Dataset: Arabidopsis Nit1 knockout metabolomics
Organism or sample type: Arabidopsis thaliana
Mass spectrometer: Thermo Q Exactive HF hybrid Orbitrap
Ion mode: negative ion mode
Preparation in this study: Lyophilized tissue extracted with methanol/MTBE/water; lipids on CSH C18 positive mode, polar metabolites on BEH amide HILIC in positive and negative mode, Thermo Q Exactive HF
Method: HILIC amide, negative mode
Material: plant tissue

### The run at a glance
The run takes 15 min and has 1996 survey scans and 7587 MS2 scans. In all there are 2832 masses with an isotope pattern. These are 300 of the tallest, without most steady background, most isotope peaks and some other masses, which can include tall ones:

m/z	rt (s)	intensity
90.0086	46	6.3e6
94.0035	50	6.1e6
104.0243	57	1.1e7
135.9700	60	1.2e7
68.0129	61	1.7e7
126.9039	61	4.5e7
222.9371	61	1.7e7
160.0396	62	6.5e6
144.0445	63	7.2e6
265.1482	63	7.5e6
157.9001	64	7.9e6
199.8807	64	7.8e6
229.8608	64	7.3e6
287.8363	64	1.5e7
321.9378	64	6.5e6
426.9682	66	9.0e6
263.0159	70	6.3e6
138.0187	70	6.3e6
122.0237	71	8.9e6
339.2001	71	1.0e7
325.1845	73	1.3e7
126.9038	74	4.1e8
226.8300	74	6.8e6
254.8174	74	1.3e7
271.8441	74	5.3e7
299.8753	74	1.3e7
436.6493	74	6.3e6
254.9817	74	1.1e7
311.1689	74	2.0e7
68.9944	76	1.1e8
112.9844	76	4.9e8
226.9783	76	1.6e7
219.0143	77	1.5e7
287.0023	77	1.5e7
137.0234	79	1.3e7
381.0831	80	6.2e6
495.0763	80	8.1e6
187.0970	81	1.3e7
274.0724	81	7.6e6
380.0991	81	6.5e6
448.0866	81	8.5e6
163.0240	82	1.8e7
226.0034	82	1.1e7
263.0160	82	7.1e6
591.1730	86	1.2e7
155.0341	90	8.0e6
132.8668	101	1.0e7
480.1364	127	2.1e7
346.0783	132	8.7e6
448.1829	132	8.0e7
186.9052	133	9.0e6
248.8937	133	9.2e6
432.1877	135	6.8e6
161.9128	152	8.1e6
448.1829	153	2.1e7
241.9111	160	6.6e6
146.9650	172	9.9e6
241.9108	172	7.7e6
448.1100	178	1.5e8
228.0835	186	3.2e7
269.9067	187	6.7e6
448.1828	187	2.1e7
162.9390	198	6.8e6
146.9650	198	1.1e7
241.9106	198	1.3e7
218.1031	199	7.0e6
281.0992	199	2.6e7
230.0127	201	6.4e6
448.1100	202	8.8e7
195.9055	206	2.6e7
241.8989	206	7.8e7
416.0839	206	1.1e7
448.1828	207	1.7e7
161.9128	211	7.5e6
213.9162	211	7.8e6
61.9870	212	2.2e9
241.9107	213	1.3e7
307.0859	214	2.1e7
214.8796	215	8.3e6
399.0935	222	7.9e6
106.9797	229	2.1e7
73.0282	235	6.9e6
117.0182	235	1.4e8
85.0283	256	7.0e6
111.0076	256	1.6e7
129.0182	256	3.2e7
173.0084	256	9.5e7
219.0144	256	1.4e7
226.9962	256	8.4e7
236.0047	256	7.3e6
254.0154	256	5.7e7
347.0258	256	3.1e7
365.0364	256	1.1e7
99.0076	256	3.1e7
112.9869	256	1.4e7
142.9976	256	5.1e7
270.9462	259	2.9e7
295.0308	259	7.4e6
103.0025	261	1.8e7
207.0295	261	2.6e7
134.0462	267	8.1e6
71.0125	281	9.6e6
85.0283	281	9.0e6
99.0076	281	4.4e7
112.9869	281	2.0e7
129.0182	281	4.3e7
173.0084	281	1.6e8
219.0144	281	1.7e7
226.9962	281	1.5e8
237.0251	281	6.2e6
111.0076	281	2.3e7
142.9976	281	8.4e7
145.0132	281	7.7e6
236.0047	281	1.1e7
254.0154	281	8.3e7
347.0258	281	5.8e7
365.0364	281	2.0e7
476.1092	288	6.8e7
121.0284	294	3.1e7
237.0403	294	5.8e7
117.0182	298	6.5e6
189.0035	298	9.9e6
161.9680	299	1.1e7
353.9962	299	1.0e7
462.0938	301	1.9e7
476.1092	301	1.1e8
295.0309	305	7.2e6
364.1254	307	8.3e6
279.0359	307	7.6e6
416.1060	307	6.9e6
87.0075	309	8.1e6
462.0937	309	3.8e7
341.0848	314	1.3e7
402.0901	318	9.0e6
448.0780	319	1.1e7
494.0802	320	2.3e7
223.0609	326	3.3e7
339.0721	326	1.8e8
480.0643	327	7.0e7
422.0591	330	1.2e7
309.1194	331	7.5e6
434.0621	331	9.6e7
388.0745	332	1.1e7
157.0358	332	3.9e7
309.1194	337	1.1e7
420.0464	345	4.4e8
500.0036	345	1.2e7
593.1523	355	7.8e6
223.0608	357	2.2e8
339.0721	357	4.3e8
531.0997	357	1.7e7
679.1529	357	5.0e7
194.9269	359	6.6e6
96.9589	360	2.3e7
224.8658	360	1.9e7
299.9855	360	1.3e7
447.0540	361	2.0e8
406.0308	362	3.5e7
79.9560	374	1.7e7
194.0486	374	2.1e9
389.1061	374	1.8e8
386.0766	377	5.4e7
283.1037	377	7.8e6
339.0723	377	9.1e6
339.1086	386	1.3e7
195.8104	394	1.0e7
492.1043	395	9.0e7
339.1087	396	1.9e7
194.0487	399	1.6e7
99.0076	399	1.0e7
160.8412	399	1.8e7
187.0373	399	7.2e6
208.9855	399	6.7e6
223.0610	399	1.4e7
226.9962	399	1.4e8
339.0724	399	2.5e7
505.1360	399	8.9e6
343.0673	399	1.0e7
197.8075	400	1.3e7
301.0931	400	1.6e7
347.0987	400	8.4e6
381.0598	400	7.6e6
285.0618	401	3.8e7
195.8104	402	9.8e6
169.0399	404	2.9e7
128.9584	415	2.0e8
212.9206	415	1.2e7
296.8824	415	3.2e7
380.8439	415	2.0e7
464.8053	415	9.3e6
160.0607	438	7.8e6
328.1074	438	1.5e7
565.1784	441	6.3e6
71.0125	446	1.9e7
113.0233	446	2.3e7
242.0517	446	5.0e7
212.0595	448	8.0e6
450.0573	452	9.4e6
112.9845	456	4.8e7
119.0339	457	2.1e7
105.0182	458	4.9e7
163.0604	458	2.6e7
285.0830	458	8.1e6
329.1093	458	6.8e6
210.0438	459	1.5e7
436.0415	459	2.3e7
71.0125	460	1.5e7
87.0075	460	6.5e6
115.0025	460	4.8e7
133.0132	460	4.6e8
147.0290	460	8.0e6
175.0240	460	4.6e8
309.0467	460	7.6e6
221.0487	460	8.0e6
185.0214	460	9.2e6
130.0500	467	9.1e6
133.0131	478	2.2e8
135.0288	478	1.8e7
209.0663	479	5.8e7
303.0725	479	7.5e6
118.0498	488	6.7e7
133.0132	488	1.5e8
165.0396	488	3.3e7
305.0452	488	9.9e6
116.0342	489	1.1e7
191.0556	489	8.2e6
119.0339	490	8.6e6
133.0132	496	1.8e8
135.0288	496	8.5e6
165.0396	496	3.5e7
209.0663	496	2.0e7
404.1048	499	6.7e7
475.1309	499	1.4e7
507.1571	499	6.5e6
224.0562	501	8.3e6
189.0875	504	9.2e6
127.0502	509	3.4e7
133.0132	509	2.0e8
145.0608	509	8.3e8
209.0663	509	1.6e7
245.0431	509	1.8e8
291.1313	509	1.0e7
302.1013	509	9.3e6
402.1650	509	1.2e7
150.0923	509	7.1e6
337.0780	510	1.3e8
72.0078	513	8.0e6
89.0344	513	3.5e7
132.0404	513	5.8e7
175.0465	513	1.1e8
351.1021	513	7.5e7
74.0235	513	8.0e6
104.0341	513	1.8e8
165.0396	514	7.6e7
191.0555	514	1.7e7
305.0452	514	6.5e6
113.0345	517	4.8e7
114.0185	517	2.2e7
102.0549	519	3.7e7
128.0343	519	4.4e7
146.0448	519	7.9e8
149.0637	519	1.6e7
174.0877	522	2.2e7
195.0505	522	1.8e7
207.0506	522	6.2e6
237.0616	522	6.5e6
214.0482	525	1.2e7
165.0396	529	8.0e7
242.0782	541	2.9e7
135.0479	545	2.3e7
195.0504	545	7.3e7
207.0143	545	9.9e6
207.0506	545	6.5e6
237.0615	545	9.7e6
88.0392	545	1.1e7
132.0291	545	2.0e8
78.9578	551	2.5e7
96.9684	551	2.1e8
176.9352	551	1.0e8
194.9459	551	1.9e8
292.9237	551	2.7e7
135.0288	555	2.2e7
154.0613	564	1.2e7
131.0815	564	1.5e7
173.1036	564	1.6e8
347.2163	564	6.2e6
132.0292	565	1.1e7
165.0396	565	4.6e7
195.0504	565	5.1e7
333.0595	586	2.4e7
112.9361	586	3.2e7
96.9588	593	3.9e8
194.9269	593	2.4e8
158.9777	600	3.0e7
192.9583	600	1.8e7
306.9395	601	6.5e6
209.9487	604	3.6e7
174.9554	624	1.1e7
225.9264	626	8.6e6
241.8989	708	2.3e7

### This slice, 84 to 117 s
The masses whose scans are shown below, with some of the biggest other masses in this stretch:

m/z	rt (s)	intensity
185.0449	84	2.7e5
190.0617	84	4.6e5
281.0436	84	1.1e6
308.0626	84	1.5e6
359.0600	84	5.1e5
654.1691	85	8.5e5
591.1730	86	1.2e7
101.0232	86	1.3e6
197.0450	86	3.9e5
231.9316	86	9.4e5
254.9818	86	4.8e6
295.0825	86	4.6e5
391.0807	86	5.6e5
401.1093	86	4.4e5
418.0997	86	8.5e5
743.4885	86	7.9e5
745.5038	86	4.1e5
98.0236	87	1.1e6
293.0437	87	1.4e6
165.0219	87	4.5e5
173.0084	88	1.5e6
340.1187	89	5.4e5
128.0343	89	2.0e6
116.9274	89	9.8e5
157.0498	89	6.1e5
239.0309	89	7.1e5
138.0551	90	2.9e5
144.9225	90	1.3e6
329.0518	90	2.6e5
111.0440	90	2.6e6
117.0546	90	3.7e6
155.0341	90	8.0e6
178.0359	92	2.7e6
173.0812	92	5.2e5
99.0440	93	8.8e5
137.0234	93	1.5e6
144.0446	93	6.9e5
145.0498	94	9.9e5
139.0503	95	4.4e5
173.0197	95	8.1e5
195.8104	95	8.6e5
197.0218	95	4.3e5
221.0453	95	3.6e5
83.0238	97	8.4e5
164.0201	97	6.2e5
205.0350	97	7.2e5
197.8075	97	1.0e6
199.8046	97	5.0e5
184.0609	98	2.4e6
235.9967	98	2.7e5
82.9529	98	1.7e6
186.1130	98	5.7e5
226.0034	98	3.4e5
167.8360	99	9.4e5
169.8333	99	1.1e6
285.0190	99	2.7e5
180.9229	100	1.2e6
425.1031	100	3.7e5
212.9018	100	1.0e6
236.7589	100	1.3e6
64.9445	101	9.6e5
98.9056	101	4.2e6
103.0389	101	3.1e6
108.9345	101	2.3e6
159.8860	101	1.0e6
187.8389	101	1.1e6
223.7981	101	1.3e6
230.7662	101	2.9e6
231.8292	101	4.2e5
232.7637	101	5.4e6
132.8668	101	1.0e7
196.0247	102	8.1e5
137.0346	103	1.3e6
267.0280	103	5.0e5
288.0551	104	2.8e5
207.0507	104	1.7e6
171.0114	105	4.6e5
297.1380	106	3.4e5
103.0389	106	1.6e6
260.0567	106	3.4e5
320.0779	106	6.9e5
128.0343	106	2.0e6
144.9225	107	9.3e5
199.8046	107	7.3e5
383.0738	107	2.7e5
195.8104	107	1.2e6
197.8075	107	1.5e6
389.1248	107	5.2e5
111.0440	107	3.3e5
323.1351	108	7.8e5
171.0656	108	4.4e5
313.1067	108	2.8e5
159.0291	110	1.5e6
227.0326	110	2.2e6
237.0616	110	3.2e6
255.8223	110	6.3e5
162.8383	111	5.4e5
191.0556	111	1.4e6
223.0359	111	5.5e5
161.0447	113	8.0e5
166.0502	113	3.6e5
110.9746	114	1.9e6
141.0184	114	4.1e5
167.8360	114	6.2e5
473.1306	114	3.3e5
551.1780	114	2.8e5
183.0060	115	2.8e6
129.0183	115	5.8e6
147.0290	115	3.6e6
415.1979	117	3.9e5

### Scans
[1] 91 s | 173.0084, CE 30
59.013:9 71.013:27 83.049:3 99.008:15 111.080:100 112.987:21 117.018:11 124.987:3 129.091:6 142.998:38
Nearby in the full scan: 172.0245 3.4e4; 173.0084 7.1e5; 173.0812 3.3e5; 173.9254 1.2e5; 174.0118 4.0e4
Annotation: Ion formula C6H5O6-; adduct and structure open. Class: Lactones.
Peaks:
- 59.013 C2H3O2-
- 71.013 C3H3O2-
- 99.008 C4H3O3- (loss of C2H2O3)
- 112.987 C4HO4- (loss of C2H4O2)
- 117.018 C4H5O4- (loss of C2O2)
- 142.998 C5H3O5- (loss of CH2O)

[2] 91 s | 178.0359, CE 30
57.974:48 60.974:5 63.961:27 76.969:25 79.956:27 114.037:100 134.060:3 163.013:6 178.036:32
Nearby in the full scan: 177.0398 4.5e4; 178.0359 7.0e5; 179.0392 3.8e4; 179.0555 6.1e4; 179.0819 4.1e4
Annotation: Likely inorganic or metal-containing ion.

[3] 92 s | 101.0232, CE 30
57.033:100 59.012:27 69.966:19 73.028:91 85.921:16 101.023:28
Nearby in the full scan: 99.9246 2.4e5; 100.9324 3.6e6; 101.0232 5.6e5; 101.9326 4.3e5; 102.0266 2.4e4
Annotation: Precursor loses CO to 73.028, CO2 to 57.033. Low-mass fragments fit 73.028 C3H5O2-, 59.012 C2H3O2-, 57.033 C3H5O-. No confident formula. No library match. The spectrum may be mixed.

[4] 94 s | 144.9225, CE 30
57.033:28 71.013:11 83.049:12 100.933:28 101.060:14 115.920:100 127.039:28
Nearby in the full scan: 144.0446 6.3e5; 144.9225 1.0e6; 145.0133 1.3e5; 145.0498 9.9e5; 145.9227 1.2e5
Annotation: Likely inorganic or metal-containing ion. This scan alone may not settle the call. The spectrum may be mixed.

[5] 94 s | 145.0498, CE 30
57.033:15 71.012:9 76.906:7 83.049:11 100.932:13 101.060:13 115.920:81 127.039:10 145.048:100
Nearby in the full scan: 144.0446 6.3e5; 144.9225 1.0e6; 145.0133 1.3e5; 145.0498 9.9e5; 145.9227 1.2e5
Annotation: Ion formula probably C6H9O4-. The spectrum may be mixed.

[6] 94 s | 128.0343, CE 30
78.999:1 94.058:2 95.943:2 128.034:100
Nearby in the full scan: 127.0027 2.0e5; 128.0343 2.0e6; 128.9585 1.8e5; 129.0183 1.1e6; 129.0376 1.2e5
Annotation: Ion formula probably C5H6NO3-. This scan alone may not settle the call.

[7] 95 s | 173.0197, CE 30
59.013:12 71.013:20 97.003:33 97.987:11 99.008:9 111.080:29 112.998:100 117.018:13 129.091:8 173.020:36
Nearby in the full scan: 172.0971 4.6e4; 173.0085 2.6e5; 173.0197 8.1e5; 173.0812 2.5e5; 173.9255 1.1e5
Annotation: Precursor loses C2H4O2 to 112.998, C2H5NO2 to 97.987. Ranked ion formulas (unconfirmed): C5H5N2O5-, score 0.81. If right, neutral C5H6N2O5, [M-H]-. If C5H5N2O5-: peaks explained: 117.018 C4H5O4-, 112.998 C3HN2O3-, 97.987 C3NO3-, 97.003 C3HN2O2-, 71.013 C3H3O2-, 59.013 C2H3O2-. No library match.

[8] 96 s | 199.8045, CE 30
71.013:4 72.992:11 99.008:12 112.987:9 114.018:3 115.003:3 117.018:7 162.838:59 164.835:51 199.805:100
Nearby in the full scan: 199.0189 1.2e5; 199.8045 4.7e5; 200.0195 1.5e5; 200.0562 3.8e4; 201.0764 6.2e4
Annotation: Likely inorganic or metal-containing ion.

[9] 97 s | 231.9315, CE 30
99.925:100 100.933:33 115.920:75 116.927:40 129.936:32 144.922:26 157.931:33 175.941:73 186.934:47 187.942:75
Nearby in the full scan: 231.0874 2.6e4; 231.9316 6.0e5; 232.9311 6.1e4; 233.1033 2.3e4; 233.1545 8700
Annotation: Likely inorganic or metal-containing ion.

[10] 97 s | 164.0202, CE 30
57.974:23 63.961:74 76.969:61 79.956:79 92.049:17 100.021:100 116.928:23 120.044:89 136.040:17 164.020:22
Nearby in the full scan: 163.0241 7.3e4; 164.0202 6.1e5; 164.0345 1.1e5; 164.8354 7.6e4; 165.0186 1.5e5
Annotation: Likely inorganic or metal-containing ion.

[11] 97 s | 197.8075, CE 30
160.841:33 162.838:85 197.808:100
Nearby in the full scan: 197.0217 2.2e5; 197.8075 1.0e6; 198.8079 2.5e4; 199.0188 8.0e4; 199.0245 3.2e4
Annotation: Likely inorganic or metal-containing ion. This scan alone may not settle the call.

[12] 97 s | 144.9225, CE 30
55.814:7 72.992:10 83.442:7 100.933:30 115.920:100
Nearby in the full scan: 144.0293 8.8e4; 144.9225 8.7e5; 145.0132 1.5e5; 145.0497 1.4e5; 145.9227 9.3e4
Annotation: Likely inorganic or metal-containing ion. This scan alone may not settle the call.

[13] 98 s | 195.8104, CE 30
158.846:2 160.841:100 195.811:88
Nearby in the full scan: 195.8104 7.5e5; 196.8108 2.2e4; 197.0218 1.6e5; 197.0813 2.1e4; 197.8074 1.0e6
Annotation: Likely inorganic or metal-containing ion.

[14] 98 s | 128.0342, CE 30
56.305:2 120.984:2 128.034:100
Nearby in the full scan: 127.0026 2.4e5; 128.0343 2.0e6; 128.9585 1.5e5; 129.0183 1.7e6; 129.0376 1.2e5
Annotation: Ion formula probably C5H6NO3-. This scan alone may not settle the call.

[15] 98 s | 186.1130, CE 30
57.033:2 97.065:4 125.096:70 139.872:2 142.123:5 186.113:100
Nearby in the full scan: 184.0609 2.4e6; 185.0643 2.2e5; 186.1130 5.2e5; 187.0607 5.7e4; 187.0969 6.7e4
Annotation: [M-H]- of C9H17NO3; a weak lead is 9-amino-9-oxononanoic acid, NC(=O)CCCCCCCC(=O)O or something close to it. Class: Fatty Acyls.
Peaks:
- 97.065 C6H9O- (loss of C3H7NO2)
- 125.096 C8H13O- (loss of CH3NO2)
- 142.123 C8H16NO- (loss of CO2)
- 186.113 C9H16NO3- precursor
Chance of each structure for C9H17NO3 [M-H]-:
- 37% 9-amino-9-oxononanoic acid, NC(=O)CCCCCCCC(=O)O
- 4% 8-amino-2-methyl-8-oxooctanoic acid, CC(CCCCCC(N)=O)C(=O)O
- 59% other

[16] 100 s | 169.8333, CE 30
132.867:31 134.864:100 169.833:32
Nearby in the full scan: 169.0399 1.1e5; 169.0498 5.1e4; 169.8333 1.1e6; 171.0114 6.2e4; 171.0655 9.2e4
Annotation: Likely inorganic or metal-containing ion. This scan alone may not settle the call.

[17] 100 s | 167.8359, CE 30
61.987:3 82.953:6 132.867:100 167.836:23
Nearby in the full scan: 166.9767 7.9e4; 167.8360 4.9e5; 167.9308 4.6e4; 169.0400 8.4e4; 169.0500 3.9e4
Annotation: Likely inorganic or metal-containing ion. This scan alone may not settle the call.

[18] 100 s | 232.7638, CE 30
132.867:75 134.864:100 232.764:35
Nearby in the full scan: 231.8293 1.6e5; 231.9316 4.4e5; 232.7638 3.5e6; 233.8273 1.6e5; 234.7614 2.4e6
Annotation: Likely inorganic or metal-containing ion. This scan alone may not settle the call.

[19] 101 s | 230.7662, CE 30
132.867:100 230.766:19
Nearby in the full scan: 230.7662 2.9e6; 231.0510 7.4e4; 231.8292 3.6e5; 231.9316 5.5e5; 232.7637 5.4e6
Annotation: Likely inorganic or metal-containing ion. This scan alone may not settle the call.

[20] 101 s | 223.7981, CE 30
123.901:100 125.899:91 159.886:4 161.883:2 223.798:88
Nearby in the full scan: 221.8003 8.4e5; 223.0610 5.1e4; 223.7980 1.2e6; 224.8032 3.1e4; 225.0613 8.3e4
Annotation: Likely inorganic or metal-containing ion.

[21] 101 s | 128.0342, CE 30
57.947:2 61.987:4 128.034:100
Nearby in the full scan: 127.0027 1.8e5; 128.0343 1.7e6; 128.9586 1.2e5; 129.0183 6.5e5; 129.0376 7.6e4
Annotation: Ion formula probably C5H6NO3-. This scan alone may not settle the call.

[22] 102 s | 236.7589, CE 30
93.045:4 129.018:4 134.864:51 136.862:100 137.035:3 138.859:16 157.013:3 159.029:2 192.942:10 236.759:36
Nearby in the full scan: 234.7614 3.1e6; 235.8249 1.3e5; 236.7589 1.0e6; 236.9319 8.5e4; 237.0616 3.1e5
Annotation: Likely inorganic or metal-containing ion.

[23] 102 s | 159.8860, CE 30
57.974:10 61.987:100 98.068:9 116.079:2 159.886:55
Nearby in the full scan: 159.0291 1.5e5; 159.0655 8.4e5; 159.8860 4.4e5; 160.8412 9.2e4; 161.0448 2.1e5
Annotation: Likely inorganic or metal-containing ion.

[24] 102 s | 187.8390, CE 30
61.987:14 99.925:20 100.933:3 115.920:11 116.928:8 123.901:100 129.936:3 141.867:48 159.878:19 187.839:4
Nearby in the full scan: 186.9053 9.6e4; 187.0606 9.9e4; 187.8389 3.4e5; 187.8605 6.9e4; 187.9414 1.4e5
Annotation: Likely inorganic or metal-containing ion.

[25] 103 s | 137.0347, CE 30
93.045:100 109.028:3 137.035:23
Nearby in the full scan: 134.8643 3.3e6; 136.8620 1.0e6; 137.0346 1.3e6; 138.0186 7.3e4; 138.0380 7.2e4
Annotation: Ion C6H5N2O2-, likely [M-H]- of C6H6N2O2; structure open. This scan alone may not settle the call.
Peaks:
- 93.045 C5H5N2- (loss of CO2)
- 137.035 C6H5N2O2- precursor
Chance of each structure for C6H6N2O2 [M-H]-:
- 10% 6-aminonicotinic acid, Nc1ccc(C(=O)O)cn1
- 4% 2-aminonicotinic acid, Nc1ncccc1C(=O)O
- 3% 5-methylidene-4H-pyridazine-6-carboxylic acid, C=C1CC=NN=C1C(=O)O
- 3% Urocanic acid, O=C(O)C=Cc1cnc[nH]1
- 3% 4-aminonicotinic acid, Nc1ccncc1C(=O)O
- 77% other

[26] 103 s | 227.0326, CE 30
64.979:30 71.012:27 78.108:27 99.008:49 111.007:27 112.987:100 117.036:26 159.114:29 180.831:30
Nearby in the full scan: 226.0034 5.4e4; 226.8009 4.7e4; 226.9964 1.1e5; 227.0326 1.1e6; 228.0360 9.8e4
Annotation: Ion C7H12ClO6-, likely [M+Cl]- of C7H12O6; structure open. Another ion of the same compound would help confirm this.
Peaks:
- 64.979 CH2ClO-
- 71.012 C3H3O2-
- 99.008 C4H3O3-
- 111.007 C5H3O3-
- 112.987 C4HO4-

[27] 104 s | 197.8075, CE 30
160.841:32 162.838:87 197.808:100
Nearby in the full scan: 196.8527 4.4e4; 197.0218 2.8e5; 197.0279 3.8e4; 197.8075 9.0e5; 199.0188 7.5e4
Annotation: Likely inorganic or metal-containing ion.

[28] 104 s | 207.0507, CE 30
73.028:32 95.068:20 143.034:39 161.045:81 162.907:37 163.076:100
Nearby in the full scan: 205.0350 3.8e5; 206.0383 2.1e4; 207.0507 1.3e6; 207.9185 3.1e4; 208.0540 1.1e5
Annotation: Ion formula C7H11O7-; adduct and structure open.

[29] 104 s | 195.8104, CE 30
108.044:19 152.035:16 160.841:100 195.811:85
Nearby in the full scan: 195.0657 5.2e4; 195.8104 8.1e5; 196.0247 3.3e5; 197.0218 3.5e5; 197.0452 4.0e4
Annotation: Likely inorganic or metal-containing ion. This scan alone may not settle the call.

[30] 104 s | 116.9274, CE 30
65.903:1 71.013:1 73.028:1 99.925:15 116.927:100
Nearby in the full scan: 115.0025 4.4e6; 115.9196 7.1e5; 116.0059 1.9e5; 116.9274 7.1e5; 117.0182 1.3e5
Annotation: Likely inorganic or metal-containing ion.

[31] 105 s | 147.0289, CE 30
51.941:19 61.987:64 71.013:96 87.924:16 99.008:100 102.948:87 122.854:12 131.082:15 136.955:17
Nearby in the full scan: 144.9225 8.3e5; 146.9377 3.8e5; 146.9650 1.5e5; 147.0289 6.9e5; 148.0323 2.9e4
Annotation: Ion formula probably C5H7O5-. Much of the strong signal is not assigned to this ion.

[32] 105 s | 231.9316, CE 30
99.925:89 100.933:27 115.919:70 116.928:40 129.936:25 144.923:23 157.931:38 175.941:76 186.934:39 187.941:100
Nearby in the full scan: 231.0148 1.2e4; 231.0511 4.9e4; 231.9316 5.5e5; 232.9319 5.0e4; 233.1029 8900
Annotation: Likely inorganic or metal-containing ion.

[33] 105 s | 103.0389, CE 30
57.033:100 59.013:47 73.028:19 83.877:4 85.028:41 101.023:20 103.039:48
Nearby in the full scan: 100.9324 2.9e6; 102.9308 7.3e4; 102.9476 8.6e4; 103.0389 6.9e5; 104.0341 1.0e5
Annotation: Precursor loses H2O to 85.028, CH2O to 73.028, CH2O2 to 57.033. Low-mass fragments fit 101.023 C4H5O3-, 85.028 C4H5O2-, 73.028 C3H5O2-, 59.013 C2H3O2-, 57.033 C3H5O-. No confident formula. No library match.

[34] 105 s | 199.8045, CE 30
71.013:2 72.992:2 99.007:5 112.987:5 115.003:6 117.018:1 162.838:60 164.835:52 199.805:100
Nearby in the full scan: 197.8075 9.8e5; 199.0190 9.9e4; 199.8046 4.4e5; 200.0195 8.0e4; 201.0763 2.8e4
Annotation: Likely inorganic or metal-containing ion.

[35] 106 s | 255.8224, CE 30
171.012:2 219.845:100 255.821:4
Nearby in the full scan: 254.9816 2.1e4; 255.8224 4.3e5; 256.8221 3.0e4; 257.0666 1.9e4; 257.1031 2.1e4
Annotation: Likely inorganic or metal-containing ion. This scan alone may not settle the call.

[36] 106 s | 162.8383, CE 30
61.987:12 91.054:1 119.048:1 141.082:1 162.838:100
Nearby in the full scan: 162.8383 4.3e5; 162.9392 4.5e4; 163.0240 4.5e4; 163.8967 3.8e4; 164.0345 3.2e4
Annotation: Likely inorganic or metal-containing ion. This scan alone may not settle the call.

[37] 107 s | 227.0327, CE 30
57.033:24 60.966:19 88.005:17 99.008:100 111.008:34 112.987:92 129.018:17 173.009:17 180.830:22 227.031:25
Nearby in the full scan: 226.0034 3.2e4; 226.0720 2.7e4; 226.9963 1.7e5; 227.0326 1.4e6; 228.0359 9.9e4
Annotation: Ion C7H12ClO6-, likely [M+Cl]- of C7H12O6; structure open. Another ion of the same compound would help confirm this.
Peaks:
- 57.033 C3H5O-
- 99.008 C4H3O3-
- 111.008 C5H3O3-
- 112.987 C4HO4-
- 129.018 C5H5O4-
- 227.031 C7H12ClO6- precursor

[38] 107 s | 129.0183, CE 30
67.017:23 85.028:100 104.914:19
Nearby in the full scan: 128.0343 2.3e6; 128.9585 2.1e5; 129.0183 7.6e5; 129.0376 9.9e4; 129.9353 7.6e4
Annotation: Ion formula probably C5H5O4-. This scan alone may not settle the call.
Peaks:
- 67.017 C4H3O- (loss of CH2O3)
- 85.028 C4H5O2- (loss of CO2)

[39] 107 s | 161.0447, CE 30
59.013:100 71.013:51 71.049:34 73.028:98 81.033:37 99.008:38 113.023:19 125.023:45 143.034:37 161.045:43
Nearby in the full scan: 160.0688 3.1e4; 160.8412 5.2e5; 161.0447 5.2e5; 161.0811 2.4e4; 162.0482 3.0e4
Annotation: Ion C6H9O5-, likely [M-H]- of C6H10O5; structure open. The spectrum may be mixed.
Peaks:
- 59.013 C2H3O2-
- 71.013 C3H3O2- (loss of C3H6O3)
- 71.049 C4H7O- (loss of C2H2O4)
- 73.028 C3H5O2- (loss of C3H4O3)
- 81.033 C5H5O- (loss of CH4O4)
- 99.008 C4H3O3- (loss of C2H6O2)
- 113.023 C5H5O3- (loss of CH4O2)
- 125.023 C6H5O3- (loss of 2 H2O)
- 143.034 C6H7O4- (loss of H2O)
- 161.045 C6H9O5- precursor
Chance of each structure for C6H10O5 [M-H]-:
- 18% O=CC(O)C1OCC(O)C1O
- 9% 2-deoxy-glucono-1,5-lactone, O=C1CC(O)C(O)C(CO)O1
- 7% 2-Deoxyinosose, O=C1CC(O)C(O)C(O)C1O
- 66% other

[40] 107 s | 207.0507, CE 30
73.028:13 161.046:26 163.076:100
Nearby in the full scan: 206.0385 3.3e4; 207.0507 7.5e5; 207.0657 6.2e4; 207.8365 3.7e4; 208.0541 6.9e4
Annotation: Ion formula C7H11O7-; adduct and structure open. This scan alone may not settle the call.

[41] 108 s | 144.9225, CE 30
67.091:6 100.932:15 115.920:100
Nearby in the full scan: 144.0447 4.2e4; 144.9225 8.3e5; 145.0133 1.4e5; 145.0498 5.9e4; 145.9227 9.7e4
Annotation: Likely inorganic or metal-containing ion. This scan alone may not settle the call.

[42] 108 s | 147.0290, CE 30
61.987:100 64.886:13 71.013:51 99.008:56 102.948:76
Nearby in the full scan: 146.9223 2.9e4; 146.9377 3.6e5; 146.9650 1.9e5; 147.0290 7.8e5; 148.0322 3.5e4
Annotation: Ion formula probably C5H7O5-. Much of the strong signal is not assigned to this ion.

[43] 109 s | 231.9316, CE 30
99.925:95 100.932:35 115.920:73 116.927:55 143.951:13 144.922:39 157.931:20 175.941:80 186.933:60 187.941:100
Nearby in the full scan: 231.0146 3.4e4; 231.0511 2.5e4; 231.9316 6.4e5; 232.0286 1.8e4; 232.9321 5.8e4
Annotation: Likely inorganic or metal-containing ion.

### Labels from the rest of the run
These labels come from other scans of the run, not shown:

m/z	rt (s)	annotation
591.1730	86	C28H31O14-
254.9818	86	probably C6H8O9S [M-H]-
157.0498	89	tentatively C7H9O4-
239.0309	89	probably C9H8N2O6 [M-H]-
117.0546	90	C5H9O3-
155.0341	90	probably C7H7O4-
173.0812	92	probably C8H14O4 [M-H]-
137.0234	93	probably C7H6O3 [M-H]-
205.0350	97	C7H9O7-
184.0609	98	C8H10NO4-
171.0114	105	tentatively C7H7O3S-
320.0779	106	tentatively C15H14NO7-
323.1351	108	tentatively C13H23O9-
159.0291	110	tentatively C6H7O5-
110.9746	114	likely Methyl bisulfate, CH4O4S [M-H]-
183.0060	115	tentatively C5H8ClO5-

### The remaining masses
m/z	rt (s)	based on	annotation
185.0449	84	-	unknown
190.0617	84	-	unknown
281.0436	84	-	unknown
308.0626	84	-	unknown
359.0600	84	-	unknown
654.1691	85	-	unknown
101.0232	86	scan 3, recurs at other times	unknown (perhaps background, or a peak's tail)
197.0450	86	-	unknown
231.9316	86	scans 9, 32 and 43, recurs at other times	probably an inorganic or metal-containing ion (perhaps background, or a peak's tail)
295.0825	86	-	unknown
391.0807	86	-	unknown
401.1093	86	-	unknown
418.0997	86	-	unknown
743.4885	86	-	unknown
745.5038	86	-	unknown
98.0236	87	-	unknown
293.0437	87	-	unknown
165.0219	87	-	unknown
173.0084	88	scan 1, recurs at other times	C6H5O6- (perhaps background, or a peak's tail)
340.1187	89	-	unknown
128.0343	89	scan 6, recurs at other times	tentatively C5H6NO3- (perhaps background, or a peak's tail)
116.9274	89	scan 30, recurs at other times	probably an inorganic or metal-containing ion (perhaps background, or a peak's tail)
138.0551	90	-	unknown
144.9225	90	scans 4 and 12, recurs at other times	probably an inorganic or metal-containing ion (perhaps background, or a peak's tail)
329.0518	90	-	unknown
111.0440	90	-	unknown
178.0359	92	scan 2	probably an inorganic or metal-containing ion
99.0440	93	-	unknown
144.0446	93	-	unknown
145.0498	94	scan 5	tentatively C6H9O4- (the spectrum may be mixed)
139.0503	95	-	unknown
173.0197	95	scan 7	unknown
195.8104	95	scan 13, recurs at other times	probably an inorganic or metal-containing ion (perhaps background, or a peak's tail)
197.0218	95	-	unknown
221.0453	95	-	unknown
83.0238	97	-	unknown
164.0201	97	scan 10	probably an inorganic or metal-containing ion
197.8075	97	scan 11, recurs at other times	probably an inorganic or metal-containing ion (perhaps background, or a peak's tail)
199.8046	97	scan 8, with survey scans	probably an isotope peak of 197.8075
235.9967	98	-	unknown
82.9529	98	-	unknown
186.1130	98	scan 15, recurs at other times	tentatively 9-amino-9-oxononanoic acid or an isomer, C9H17NO3 [M-H]- (perhaps background, or a peak's tail)
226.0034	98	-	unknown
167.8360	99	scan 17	probably an inorganic or metal-containing ion
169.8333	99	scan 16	probably an inorganic or metal-containing ion
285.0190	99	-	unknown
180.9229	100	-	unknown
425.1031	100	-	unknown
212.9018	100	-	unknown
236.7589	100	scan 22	probably an inorganic or metal-containing ion
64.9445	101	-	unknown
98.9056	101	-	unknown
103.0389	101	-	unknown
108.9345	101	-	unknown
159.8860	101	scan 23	probably an inorganic or metal-containing ion
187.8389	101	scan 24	probably an inorganic or metal-containing ion
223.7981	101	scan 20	probably an inorganic or metal-containing ion
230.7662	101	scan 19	probably an inorganic or metal-containing ion
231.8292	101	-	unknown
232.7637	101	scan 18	probably an inorganic or metal-containing ion
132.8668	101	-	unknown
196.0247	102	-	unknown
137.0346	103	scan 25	probably C6H6N2O2 [M-H]-
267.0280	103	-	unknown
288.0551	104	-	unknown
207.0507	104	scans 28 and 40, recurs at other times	probably C7H11O7- (perhaps background, or a peak's tail)
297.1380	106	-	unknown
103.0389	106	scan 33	unknown
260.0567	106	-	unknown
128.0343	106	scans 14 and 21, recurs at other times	tentatively C5H6NO3- (perhaps background, or a peak's tail)
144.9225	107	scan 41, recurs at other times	probably an inorganic or metal-containing ion (perhaps background, or a peak's tail)
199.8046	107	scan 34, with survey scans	probably an isotope peak of 197.8075
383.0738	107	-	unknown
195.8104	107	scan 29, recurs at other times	probably an inorganic or metal-containing ion (perhaps background, or a peak's tail)
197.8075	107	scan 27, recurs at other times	probably an inorganic or metal-containing ion (perhaps background, or a peak's tail)
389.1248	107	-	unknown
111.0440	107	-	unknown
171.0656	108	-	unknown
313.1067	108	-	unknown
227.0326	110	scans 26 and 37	probably C7H12O6 [M+Cl]-
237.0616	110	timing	probably [M+HCOO]- of the molecule that gives 227.0326 (C7H12O6)
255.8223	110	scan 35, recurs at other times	probably an inorganic or metal-containing ion (perhaps background, or a peak's tail)
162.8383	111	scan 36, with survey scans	probably an isotope peak of 160.8412
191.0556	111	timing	probably [M-H]- of the molecule that gives 227.0326 (C7H12O6)
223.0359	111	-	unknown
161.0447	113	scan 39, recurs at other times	probably C6H10O5 [M-H]- (the spectrum may be mixed) (perhaps background, or a peak's tail)
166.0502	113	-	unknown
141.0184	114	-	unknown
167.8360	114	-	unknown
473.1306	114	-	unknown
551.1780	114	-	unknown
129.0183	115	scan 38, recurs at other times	tentatively C5H5O4- (perhaps background, or a peak's tail)
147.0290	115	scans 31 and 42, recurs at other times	tentatively C5H7O5- (the spectrum may be mixed) (perhaps background, or a peak's tail)
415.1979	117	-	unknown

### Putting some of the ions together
- At 110 s, 3 masses probably come from one molecule, C7H12O6: 227.0326 [M+Cl]-, 191.0556 [M-H]- and 237.0616 [M+HCOO]-.